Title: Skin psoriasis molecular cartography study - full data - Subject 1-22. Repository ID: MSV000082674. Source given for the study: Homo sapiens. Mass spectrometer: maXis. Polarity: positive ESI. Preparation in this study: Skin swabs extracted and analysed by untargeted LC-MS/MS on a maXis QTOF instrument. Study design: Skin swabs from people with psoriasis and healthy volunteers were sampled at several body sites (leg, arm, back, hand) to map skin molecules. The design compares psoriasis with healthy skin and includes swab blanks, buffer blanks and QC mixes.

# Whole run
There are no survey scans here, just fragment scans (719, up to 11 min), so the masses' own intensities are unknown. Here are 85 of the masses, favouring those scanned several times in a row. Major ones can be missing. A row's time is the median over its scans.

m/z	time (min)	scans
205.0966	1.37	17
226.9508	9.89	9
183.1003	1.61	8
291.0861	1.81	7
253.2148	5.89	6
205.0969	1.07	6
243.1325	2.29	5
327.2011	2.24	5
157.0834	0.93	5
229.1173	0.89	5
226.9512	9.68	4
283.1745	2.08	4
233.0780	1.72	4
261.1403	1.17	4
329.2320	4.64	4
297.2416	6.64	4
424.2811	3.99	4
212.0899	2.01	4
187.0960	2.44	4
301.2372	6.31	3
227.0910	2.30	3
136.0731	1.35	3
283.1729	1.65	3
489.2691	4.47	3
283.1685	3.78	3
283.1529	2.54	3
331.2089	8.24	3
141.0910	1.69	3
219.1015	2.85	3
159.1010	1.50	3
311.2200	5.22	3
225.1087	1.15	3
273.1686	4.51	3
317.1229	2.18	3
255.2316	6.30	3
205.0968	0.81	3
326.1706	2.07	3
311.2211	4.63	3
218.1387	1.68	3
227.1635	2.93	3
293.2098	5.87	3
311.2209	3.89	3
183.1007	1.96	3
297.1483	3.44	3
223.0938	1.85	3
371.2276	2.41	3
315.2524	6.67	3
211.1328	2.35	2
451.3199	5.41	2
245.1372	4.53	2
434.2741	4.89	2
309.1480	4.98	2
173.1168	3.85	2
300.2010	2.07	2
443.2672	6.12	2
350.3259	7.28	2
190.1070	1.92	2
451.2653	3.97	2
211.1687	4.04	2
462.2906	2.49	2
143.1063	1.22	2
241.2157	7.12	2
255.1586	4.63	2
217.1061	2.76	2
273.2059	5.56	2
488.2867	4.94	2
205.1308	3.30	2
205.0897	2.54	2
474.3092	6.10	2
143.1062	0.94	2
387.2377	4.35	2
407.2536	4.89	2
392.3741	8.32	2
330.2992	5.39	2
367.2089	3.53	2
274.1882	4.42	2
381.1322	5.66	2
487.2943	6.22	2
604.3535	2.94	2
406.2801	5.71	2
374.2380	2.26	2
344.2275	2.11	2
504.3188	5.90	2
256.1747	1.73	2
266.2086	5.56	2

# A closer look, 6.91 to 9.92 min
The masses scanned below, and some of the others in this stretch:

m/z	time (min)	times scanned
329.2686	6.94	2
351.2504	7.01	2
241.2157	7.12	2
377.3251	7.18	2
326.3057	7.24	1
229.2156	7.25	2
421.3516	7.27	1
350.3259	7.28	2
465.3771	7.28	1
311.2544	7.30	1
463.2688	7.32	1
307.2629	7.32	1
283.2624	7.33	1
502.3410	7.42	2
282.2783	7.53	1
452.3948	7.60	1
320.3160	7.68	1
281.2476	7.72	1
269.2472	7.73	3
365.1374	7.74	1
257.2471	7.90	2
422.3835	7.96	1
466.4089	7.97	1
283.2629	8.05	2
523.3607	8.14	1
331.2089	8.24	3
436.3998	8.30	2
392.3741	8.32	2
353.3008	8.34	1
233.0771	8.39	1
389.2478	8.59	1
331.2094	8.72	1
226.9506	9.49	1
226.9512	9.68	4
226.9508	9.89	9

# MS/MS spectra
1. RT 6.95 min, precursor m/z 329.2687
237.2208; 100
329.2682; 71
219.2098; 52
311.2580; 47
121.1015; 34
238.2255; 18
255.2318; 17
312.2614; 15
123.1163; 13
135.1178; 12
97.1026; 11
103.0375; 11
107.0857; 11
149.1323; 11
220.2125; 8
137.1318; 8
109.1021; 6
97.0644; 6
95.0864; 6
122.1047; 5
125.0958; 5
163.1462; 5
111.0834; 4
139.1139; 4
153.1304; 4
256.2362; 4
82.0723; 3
Probably MG 16:1, C19H36O4, as [M+H]+.
Peak formulas, by exact mass: 95.0864 C7H11+ | 97.0644 C6H9O+ | 103.0375 C4H7O3+ | 107.0857 C8H11+ | 109.1021 C8H13+ | 121.1015 C9H13+ | 123.1163 C9H15+ | 125.0958 C8H13O+ | 135.1178 C10H15+ | 137.1318 C10H17+ | 149.1323 C11H17+ | 219.2098 C16H27+ | 237.2208 C16H29O+ (C3H8O3 lost) | 255.2318 C16H31O2+ (C3H6O2 lost) | 311.2580 C19H35O3+ (H2O lost) | 329.2682 C19H37O4+ precursor

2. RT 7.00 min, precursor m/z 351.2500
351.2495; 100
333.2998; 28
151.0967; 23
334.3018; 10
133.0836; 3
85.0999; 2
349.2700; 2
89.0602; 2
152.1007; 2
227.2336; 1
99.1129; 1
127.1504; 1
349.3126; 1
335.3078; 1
Comes out with scan 1, and the two masses fit one molecule, C19H36O4, as [M+H]+ there and [M+Na]+ here. The ion is then C19H36NaO4+.

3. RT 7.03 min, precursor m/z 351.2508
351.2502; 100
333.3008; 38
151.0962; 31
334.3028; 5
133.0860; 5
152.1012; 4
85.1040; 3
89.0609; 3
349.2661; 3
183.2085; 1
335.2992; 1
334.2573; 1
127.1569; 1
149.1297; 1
Comes out with scan 1, and together they fit one molecule, C19H36O4, as [M+H]+ there and [M+Na]+ here. The ion is then C19H36NaO4+.

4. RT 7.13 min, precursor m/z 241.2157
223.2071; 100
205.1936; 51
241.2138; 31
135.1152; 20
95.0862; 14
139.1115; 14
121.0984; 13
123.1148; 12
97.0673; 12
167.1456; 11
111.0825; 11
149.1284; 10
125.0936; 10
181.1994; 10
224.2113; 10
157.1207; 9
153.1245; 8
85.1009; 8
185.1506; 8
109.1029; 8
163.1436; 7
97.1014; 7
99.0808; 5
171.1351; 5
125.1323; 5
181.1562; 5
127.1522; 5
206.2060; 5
Composition C15H29O2+; not identified further. A better scan would help confirm this.

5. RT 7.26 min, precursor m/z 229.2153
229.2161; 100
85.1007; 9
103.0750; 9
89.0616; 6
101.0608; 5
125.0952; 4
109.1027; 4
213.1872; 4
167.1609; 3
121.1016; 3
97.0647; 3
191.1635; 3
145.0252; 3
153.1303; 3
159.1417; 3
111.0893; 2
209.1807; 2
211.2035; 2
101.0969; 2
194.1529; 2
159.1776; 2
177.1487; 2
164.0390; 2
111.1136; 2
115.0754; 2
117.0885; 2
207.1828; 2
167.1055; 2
Composition C14H29O2+; not identified further.

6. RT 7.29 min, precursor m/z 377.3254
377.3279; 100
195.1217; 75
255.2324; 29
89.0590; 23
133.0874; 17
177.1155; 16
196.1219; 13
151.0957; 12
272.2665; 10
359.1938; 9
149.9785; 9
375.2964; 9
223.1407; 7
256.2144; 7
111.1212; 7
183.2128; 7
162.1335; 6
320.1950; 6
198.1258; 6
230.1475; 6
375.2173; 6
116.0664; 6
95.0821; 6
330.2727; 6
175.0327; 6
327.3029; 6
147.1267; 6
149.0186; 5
C21H45O5+; most likely C21H44O5 as [M+H]+. No structure assigned.

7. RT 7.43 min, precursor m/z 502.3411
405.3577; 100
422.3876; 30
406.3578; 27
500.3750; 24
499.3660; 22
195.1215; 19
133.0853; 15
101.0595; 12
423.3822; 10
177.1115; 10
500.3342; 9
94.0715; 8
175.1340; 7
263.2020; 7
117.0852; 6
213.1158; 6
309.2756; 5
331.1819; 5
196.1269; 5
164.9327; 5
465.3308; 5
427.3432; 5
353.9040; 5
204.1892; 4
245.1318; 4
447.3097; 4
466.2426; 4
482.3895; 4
Tentatively CCCCCCCCCCCCCCCOCCOCCOCCOCCOS(=O)(=O)O or a related isomer (C23H48O8S, [M+NH4]+). A better scan would help confirm this.
Peak formulas, by exact mass: 101.0595 C5H9O2+ | 133.0853 C6H13O3+ | 177.1115 C8H17O4+ | 195.1215 C8H19O5+ | 405.3577 C23H49O5+ (H3NO3S lost)

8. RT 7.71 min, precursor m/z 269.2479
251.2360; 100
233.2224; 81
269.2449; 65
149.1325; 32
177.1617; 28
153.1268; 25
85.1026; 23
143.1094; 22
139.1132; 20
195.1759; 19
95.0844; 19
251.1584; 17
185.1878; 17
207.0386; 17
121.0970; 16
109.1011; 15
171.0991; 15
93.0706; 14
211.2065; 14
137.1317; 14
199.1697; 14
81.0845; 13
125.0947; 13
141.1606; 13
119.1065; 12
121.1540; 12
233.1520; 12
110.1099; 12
Tentatively the lipid FA 17:1 (C17H32O2, [M+H]+).

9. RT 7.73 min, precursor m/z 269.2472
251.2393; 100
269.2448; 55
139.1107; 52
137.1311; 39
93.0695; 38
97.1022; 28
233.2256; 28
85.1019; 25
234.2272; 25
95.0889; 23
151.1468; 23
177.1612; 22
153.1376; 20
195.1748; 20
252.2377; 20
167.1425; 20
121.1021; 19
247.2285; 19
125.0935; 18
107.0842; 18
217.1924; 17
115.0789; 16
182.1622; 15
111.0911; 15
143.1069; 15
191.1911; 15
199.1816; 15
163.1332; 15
Composition C17H33O2+; not identified further.

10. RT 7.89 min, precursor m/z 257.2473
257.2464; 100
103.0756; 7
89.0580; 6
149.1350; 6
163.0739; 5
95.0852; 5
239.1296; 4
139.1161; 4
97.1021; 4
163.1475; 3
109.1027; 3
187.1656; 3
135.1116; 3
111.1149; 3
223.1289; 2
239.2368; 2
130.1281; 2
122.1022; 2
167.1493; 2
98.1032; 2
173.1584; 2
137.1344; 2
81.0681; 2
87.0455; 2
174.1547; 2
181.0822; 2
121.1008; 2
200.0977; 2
Composition C16H33O2+; not identified further.

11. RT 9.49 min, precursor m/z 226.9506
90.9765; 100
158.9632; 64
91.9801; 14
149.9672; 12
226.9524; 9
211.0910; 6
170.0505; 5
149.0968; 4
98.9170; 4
Likely salt cluster ion.

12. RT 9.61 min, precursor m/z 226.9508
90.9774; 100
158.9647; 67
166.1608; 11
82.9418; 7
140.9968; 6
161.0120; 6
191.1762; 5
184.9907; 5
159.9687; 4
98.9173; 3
Likely salt cluster ion. A better scan would help confirm this.

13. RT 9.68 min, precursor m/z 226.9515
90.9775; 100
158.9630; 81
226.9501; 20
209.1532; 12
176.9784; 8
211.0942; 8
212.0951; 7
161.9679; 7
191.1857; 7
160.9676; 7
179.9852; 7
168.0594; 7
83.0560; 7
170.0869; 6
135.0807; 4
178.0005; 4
Likely salt cluster ion.

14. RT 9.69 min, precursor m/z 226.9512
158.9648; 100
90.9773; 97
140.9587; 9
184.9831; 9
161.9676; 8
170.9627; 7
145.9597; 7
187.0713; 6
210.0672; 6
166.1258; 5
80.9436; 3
Likely salt cluster ion.

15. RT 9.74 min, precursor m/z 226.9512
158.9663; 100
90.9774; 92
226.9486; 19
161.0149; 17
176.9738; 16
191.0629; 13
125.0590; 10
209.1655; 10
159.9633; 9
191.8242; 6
Likely salt cluster ion.

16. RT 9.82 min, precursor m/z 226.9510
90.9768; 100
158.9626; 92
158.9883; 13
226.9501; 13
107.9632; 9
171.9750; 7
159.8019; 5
Likely salt cluster ion. A better scan would help confirm this.

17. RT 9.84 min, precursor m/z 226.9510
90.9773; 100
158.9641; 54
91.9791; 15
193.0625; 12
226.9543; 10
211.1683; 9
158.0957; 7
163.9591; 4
Likely salt cluster ion.

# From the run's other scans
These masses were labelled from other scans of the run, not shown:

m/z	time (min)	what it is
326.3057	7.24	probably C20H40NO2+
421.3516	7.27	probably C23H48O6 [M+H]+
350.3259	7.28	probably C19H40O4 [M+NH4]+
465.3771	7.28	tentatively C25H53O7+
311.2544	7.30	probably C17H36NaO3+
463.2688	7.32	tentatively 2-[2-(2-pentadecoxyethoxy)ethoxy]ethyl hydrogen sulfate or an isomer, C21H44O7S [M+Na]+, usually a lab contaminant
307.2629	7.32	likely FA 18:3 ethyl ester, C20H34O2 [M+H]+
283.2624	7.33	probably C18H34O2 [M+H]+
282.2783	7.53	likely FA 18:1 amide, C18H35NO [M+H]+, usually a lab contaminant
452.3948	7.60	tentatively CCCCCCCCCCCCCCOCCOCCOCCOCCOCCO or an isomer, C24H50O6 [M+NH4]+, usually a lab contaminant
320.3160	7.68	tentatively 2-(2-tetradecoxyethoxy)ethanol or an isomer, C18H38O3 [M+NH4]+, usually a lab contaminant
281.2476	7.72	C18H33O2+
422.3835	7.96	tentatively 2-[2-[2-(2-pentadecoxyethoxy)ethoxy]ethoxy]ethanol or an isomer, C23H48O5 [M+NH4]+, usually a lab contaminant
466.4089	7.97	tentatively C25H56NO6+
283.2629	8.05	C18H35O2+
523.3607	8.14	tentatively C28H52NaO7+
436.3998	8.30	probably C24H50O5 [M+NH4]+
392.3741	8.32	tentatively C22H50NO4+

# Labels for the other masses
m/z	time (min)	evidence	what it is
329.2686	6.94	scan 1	likely MG 16:1, C19H36O4 [M+H]+
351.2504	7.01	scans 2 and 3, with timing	probably [M+Na]+ of the molecule that gives 329.2686 (likely MG 16:1)
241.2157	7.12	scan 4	probably C15H29O2+
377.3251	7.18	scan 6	probably C21H44O5 [M+H]+
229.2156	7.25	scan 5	probably C14H29O2+
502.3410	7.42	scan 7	tentatively CCCCCCCCCCCCCCCOCCOCCOCCOCCOS(=O)(=O)O or an isomer, C23H48O8S [M+NH4]+, usually a lab contaminant
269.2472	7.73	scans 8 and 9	tentatively FA 17:1, C17H32O2 [M+H]+
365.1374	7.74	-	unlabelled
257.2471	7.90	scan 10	probably C16H33O2+
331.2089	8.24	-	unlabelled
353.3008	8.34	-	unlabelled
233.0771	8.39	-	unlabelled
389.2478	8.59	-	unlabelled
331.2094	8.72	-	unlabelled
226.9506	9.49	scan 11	probably a salt cluster ion
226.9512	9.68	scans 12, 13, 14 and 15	probably a salt cluster ion
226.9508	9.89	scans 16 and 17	probably a salt cluster ion

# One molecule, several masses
- At 6.94 min, 2 masses probably come from one molecule, likely MG 16:1 (C19H36O4): 329.2686 [M+H]+ and 351.2504 [M+Na]+.